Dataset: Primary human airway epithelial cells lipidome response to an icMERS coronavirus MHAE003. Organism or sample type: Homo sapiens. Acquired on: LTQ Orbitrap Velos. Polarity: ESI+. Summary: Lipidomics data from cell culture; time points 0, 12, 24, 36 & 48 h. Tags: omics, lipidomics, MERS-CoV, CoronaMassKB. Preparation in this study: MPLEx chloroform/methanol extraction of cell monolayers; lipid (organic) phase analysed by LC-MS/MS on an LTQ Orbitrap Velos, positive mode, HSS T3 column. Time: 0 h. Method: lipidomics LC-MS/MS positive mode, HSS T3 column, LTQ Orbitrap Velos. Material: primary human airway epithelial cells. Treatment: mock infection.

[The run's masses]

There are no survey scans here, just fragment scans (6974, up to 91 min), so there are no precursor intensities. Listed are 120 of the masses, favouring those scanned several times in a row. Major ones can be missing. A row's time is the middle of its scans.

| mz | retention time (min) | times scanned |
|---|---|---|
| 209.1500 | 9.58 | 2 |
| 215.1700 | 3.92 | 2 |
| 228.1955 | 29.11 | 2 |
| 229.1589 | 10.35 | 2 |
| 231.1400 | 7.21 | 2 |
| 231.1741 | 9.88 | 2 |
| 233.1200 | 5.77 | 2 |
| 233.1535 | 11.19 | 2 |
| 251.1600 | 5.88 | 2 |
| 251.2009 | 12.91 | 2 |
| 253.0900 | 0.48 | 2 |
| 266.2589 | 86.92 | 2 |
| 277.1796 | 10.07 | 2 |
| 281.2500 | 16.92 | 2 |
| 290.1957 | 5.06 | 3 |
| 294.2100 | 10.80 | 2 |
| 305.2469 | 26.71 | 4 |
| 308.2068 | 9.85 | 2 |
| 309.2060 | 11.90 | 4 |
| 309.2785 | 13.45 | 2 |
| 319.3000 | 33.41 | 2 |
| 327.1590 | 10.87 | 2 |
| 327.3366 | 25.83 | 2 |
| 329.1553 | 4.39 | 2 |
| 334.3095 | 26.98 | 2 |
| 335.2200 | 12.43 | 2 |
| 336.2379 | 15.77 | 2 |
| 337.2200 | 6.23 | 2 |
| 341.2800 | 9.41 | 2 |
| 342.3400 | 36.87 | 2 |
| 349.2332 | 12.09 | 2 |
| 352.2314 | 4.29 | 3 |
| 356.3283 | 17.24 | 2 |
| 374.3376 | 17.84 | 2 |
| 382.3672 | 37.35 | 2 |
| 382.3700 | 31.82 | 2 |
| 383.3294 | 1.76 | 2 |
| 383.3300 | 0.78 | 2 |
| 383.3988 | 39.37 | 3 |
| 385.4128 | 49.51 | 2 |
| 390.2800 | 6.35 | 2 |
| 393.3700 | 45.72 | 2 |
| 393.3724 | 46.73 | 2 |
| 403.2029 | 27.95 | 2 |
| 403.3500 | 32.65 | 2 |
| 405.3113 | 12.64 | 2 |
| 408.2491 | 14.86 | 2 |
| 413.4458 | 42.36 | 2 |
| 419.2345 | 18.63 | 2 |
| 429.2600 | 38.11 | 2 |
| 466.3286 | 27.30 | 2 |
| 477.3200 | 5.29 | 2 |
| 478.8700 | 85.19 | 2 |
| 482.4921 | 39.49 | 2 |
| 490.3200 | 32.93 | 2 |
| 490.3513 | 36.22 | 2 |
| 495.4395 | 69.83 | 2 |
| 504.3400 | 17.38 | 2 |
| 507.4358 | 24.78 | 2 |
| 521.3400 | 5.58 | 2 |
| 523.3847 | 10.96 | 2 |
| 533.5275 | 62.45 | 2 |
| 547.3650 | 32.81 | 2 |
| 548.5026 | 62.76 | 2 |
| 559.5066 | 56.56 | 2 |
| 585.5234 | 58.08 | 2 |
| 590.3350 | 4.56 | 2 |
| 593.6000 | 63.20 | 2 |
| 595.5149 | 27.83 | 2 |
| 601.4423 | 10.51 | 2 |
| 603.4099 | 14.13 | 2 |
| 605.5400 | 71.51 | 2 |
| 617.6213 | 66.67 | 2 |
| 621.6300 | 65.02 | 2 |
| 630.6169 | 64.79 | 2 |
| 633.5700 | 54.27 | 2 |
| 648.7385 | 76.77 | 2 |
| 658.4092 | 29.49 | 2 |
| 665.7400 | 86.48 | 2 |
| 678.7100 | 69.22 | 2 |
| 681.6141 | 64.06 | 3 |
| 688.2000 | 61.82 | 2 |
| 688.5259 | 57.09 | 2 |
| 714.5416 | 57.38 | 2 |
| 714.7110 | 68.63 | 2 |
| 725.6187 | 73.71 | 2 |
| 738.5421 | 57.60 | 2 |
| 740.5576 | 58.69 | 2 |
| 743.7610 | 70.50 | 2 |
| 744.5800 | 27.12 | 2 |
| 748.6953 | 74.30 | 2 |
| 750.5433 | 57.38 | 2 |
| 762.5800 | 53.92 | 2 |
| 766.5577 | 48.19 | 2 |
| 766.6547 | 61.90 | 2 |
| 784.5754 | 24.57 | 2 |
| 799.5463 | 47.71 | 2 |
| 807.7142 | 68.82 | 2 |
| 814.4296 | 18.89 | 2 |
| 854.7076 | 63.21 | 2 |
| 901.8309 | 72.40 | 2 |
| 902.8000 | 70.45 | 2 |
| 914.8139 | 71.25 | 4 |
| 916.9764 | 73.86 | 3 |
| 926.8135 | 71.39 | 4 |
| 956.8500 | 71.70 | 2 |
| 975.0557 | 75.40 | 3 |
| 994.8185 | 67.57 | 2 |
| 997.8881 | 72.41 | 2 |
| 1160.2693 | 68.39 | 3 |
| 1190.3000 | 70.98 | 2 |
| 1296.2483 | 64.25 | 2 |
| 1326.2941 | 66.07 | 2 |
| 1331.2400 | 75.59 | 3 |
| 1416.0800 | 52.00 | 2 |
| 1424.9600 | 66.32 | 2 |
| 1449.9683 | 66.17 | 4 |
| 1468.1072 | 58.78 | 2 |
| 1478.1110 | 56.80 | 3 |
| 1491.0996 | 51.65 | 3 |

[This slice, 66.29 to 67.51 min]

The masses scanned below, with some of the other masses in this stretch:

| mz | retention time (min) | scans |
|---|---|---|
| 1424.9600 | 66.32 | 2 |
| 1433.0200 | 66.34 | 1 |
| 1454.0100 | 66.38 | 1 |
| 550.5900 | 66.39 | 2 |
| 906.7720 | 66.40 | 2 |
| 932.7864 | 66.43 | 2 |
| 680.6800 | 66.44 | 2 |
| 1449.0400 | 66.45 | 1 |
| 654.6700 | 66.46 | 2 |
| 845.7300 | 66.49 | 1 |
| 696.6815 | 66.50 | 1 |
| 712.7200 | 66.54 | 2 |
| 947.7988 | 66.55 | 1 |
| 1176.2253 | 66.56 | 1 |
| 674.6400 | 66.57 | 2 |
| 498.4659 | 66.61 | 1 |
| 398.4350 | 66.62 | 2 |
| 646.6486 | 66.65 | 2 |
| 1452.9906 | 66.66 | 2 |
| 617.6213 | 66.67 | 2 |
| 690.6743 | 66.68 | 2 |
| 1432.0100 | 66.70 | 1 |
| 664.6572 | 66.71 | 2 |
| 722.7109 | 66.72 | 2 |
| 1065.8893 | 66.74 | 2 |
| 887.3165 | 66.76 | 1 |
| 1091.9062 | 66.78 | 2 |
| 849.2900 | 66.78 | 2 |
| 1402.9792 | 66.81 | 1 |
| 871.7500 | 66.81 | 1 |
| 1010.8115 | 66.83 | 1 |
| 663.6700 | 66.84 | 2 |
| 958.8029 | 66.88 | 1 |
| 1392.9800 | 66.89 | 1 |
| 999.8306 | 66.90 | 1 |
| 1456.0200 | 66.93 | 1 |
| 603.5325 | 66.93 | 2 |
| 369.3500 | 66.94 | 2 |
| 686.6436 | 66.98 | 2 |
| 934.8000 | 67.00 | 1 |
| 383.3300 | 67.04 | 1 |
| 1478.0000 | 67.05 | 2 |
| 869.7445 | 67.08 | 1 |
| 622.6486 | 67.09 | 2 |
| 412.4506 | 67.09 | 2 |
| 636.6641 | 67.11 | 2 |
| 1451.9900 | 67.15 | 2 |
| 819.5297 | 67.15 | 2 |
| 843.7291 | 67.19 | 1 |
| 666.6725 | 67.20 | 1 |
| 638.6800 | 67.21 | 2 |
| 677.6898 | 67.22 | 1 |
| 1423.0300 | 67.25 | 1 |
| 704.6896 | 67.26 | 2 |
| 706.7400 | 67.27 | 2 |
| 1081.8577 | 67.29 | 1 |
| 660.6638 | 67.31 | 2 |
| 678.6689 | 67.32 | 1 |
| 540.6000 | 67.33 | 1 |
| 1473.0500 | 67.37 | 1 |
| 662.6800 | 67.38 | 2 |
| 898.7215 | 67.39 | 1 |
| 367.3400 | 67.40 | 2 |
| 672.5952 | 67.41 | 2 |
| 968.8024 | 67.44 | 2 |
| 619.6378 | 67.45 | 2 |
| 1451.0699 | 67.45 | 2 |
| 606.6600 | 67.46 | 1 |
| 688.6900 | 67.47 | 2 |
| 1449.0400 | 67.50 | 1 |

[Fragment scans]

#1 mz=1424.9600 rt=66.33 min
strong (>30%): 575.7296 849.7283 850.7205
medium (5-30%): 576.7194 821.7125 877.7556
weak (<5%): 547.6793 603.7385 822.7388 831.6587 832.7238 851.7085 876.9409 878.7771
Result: Ion formula probably C77H142NaO17P2+. What was isolated is the M+1 isotope of that ion.

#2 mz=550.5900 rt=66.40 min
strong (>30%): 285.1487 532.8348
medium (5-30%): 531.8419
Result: Ion formula probably C37H76NO+. A better scan would help confirm this.

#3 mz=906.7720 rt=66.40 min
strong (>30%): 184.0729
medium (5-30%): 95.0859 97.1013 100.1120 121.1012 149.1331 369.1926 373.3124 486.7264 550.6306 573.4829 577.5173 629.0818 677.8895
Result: Reads as siloxane background ion. A better scan would help confirm this. Estimated probability 0.92.

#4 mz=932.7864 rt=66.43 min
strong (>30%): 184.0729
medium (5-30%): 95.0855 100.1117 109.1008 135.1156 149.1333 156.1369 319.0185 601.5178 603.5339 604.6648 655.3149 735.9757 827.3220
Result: Fragments with one fitting formula: 149.1333 C11H17+, 109.1008 C8H13+, 100.1117 C6H14N+, 95.0855 C7H11+. Formula: undetermined. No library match.

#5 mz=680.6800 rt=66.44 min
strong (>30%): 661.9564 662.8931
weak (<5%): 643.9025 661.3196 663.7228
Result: Reads as inorganic or metal-containing ion. Estimated probability 0.65.

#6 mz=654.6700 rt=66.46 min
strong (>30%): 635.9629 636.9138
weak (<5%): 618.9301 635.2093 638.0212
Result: Reads as inorganic or metal-containing ion. Estimated probability 0.65.

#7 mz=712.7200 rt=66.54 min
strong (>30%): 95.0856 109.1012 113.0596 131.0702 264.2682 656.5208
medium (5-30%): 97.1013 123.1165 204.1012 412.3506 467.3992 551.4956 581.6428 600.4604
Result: Fragments with one fitting formula: 123.1165 C9H15+, 109.1012 C8H13+, 97.1013 C7H13+, 95.0856 C7H11+. Formula: undetermined. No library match.

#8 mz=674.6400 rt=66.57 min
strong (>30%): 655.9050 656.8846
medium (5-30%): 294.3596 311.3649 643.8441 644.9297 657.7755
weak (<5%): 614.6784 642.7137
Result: Reads as inorganic or metal-containing ion. Estimated probability 0.65.

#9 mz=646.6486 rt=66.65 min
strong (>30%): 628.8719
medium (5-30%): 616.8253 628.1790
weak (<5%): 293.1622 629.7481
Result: Ion formula probably C43H84NO2+. A better scan would help confirm this. Some main peaks are unassigned, so the spectrum may be mixed.

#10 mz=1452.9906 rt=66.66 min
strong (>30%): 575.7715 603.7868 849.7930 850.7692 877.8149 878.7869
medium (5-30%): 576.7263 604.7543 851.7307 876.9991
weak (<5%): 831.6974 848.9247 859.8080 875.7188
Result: Ion formula probably C79H146NaO17P2+. What was isolated is the M+1 isotope of that ion.

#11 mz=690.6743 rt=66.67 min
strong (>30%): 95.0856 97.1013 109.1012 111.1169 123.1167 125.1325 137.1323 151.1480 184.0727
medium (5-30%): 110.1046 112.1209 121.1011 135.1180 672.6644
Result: Losses from the precursor: H2O to 672.6644. Candidate ion formulas, none certain: C45H88NO3+, score 0.83. The first would be C45H87NO3 as [M+H]+. Under C45H88NO3+: fragments: 672.6644 C45H86NO2+, 151.1480 C11H19+, 137.1323 C10H17+, 125.1325 C9H17+, 123.1167 C9H15+, 121.1011 C9H13+, 111.1169 C8H15+, 109.1012 C8H13+, 97.1013 C7H13+, 95.0856 C7H11+. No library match.

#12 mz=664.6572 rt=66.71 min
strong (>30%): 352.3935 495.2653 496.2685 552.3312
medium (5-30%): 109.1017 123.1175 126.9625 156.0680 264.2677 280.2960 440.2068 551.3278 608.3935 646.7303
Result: Ion formula probably C43H86NO3+.

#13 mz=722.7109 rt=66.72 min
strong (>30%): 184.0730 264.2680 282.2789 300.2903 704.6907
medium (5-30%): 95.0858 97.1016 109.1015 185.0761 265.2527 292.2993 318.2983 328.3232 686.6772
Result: Fragments with one fitting formula: 109.1015 C8H13+, 97.1016 C7H13+, 95.0858 C7H11+. Formula: undetermined. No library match.

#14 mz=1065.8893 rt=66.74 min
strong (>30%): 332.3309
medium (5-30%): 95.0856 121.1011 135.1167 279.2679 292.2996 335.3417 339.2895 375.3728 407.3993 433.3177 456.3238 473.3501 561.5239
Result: Fragments with one fitting formula: 135.1167 C10H15+, 121.1011 C9H13+, 95.0856 C7H11+. Formula: undetermined. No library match.

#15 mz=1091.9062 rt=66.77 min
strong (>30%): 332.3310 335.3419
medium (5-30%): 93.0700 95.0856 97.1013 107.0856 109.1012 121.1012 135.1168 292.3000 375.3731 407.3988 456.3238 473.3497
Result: Fragments with one fitting formula: 135.1168 C10H15+, 121.1012 C9H13+, 109.1012 C8H13+, 107.0856 C8H11+, 97.1013 C7H13+, 95.0856 C7H11+, 93.0700 C7H9+. Formula: undetermined. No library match.

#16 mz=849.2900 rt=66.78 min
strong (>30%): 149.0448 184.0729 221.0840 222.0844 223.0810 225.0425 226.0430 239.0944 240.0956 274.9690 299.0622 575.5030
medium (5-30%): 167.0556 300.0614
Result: Formula: undetermined. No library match.

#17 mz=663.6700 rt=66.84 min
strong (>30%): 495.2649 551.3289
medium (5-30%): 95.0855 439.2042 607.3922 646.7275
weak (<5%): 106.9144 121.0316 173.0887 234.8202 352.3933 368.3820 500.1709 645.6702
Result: Reads as inorganic or metal-containing ion. A better scan would help confirm this. Estimated probability 0.78.

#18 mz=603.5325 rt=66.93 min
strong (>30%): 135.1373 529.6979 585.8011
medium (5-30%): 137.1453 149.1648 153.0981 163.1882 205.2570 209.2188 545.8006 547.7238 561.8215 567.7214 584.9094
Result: Ion formula C39H71O4+; adduct and structure open. A better scan would help confirm this.

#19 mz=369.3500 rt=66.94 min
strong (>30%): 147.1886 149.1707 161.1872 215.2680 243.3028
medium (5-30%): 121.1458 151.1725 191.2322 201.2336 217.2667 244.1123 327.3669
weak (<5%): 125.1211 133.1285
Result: Ion formula C27H45+; adduct and structure open. A better scan would help confirm this. Some main peaks are unassigned, so the spectrum may be mixed.

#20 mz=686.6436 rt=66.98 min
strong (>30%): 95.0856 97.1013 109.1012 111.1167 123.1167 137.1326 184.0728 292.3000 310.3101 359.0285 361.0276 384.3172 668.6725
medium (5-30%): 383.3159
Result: Fragments with one fitting formula: 137.1326 C10H17+, 123.1167 C9H15+, 111.1167 C8H15+, 109.1012 C8H13+, 97.1013 C7H13+, 95.0856 C7H11+. Formula: undetermined. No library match.

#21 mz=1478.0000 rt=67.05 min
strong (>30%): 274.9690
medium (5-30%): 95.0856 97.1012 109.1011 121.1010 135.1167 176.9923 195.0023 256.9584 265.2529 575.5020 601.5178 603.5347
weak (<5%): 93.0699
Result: A weak lead: CL 72:5, C81H148O17P2, [M+Na]+. Estimated probability 0.56.
Fragment ions:
  93.0699 C7H9+
  95.0856 C7H11+
  97.1012 C7H13+
  109.1011 C8H13+
  121.1010 C9H13+
  135.1167 C10H15+
  176.9923 C3H7NaO5P+
  195.0023 C3H9NaO6P+
  256.9584 C3H8NaO8P2+
  265.2529 C18H33O+
  274.9690 C3H10NaO9P2+

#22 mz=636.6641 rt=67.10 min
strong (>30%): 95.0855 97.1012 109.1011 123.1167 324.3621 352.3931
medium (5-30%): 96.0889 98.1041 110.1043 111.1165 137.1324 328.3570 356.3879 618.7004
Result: C42H86NO2+; most likely C42H85NO2 as [M+H]+. No structure assigned. Estimated probability 0.85.
Fragment ions:
  95.0855 C7H11+
  97.1012 C7H13+
  109.1011 C8H13+
  111.1165 C8H15+
  123.1167 C9H15+
  137.1324 C10H17+
  324.3621 C22H46N+
  328.3570 C21H46NO+
  352.3931 C24H50N+
  356.3879 C23H50NO+

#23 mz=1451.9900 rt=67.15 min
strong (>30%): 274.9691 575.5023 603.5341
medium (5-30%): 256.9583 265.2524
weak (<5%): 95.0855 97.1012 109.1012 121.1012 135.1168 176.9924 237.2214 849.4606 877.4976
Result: C79H146NaO17P2+; most likely C79H146O17P2 as [M+Na]+. No structure assigned. Estimated probability 0.79.
Fragment ions:
  95.0855 C7H11+
  121.1012 C9H13+
  256.9583 C3H8NaO8P2+
  265.2524 C18H33O+
  274.9691 C3H10NaO9P2+

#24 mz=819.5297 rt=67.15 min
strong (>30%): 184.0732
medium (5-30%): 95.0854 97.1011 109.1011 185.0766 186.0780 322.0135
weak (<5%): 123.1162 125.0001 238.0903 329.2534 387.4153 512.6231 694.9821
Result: Fragments with one fitting formula: 109.1011 C8H13+, 97.1011 C7H13+, 95.0854 C7H11+. Formula: undetermined. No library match.

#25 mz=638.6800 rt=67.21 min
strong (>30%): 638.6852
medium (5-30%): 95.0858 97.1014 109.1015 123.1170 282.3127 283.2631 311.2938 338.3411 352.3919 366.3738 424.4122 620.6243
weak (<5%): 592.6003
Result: Ion formula probably C42H88NO2+. A better scan would help confirm this. Estimated probability 0.89.
Fragment ions:
  95.0858 C7H11+
  97.1014 C7H13+
  109.1015 C8H13+
  123.1170 C9H15+
  283.2631 C18H35O2+
  311.2938 C20H39O2+
  338.3411 C22H44NO+
  352.3919 C24H50N+
  638.6852 C42H88NO2+ precursor

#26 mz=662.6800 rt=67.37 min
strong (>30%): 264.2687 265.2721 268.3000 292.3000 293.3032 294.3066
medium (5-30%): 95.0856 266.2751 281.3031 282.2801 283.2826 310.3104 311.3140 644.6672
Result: Fragments with one fitting formula: 95.0856 C7H11+. Formula: undetermined. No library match.

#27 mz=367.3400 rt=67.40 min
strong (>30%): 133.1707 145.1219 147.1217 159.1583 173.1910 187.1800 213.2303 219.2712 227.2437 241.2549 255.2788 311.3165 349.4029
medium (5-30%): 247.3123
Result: Formula: undetermined. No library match.

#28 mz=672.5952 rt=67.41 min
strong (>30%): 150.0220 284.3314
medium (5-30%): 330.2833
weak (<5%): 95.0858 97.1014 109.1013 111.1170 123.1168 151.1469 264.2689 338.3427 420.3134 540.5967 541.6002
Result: Candidate ion formulas, none certain: C40H82NO4S+, score 0.10. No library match.

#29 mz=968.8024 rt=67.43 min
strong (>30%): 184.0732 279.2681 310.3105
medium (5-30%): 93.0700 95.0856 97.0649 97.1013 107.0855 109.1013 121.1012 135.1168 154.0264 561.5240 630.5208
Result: C57H111NO8P+; most likely C57H110NO8P as [M+H]+. No structure assigned. Estimated probability 0.76.
Candidates for C57H110NO8P [M+H]+, with the chance of each:
  CCCCCCCCC=CCCCCCCCC(=O)OC(COC=CCCCCCCCCCCCCCC)COP(=O)(O)OCCNC(=O)CCCCCCCCCCCCCCCCC, p=0.10
  none of these, p=0.90
Fragment ions:
  93.0700 C7H9+
  95.0856 C7H11+
  97.0649 C6H9O+
  97.1013 C7H13+
  107.0855 C8H11+
  109.1013 C8H13+
  121.1012 C9H13+
  135.1168 C10H15+
  154.0264 C3H9NO4P+
  184.0732 C5H15NO4P+
  279.2681 C19H35O+
  310.3105 C20H40NO+
  561.5240 C37H69O3+
  630.5208 C36H73NO5P+

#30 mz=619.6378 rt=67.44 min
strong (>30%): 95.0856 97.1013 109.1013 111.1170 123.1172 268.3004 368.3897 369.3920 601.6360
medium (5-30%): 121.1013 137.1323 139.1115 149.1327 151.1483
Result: C42H83O2+; most likely C42H82O2 as [M+H]+. No structure assigned. Estimated probability 0.84.
Fragment ions:
  95.0856 C7H11+
  97.1013 C7H13+
  109.1013 C8H13+
  111.1170 C8H15+
  121.1013 C9H13+
  123.1172 C9H15+
  137.1323 C10H17+
  139.1115 C9H15O+
  149.1327 C11H17+
  151.1483 C11H19+

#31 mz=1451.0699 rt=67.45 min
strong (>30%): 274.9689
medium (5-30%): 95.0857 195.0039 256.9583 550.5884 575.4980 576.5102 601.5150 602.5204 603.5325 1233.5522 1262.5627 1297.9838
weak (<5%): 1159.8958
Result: Ion formula probably C79H154NO17P2+. Estimated probability 0.58.
Fragment ions:
  95.0857 C7H11+
  256.9583 C4H4NO10P+•

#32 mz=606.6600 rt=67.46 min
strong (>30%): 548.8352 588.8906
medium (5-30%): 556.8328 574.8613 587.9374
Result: Reads as inorganic or metal-containing ion. Estimated probability 0.65.

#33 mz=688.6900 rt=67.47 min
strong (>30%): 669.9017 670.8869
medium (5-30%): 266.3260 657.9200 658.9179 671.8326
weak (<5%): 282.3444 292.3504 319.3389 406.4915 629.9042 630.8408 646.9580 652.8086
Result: Reads as inorganic or metal-containing ion. Estimated probability 0.65.

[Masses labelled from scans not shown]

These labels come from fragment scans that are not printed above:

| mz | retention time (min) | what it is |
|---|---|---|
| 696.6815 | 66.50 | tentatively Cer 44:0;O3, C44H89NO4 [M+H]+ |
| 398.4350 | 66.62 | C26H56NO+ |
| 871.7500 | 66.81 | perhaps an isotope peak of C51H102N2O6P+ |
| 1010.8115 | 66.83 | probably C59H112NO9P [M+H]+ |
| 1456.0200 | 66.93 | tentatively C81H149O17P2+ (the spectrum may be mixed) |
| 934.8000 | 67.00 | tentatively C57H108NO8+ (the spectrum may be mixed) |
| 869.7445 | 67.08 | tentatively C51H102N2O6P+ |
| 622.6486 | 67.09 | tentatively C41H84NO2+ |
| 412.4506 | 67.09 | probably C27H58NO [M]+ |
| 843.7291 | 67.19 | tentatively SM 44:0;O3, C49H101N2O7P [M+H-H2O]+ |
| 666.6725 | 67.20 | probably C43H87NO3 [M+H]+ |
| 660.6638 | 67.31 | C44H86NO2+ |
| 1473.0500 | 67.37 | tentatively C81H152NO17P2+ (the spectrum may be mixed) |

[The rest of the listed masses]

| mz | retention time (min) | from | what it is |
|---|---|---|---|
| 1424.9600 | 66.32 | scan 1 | perhaps an isotope peak of C77H142NaO17P2+ |
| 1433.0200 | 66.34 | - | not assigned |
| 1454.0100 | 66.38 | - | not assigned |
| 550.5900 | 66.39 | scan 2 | tentatively C37H76NO+ |
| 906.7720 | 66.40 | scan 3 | probably a siloxane background ion |
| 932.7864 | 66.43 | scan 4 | not assigned |
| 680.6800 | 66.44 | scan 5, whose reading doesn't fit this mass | not assigned |
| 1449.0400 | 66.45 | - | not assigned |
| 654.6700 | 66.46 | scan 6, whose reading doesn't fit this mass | not assigned |
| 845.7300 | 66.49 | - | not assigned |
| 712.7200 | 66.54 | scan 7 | not assigned |
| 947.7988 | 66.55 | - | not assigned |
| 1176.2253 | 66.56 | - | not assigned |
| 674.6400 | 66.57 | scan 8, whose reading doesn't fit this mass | not assigned |
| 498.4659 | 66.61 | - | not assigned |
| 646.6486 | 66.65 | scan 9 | tentatively C43H84NO2+ (the spectrum may be mixed) |
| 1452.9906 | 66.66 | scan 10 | perhaps an isotope peak of C79H146NaO17P2+ |
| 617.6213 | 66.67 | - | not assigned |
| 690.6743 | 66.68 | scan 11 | not assigned |
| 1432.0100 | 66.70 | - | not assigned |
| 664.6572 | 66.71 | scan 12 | tentatively C43H86NO3+ |
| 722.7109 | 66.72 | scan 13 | not assigned |
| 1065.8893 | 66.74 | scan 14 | not assigned |
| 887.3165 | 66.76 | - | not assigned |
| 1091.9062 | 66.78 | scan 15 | not assigned |
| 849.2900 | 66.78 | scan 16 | not assigned |
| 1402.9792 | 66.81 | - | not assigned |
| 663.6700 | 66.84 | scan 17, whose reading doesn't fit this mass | not assigned |
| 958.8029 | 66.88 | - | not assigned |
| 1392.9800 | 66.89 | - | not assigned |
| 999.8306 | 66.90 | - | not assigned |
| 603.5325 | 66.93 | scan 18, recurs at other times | probably C39H71O4+ (perhaps background, or a peak's tail) |
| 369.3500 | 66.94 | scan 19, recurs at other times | probably C27H45+ (the spectrum may be mixed) (perhaps background, or a peak's tail) |
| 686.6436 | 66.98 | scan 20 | not assigned |
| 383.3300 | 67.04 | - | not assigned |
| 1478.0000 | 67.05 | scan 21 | tentatively CL 72:5, C81H148O17P2 [M+Na]+ |
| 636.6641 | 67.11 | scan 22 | probably C42H85NO2 [M+H]+ |
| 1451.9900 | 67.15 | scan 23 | probably C79H146O17P2 [M+Na]+ |
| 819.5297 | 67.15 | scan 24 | not assigned |
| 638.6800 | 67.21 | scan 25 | tentatively C42H88NO2+ |
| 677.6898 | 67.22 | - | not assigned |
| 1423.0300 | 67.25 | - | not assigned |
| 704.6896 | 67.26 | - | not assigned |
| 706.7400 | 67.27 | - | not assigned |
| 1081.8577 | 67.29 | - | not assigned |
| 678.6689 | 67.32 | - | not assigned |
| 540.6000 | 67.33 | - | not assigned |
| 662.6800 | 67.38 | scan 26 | not assigned |
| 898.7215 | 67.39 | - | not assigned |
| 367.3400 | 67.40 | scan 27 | not assigned |
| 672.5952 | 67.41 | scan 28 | not assigned |
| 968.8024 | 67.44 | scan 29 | probably C57H110NO8P [M+H]+ |
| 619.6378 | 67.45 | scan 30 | probably C42H82O2 [M+H]+ |
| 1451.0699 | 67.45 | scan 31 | tentatively C79H154NO17P2+ |
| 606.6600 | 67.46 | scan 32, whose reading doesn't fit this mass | not assigned |
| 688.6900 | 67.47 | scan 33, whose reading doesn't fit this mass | not assigned |
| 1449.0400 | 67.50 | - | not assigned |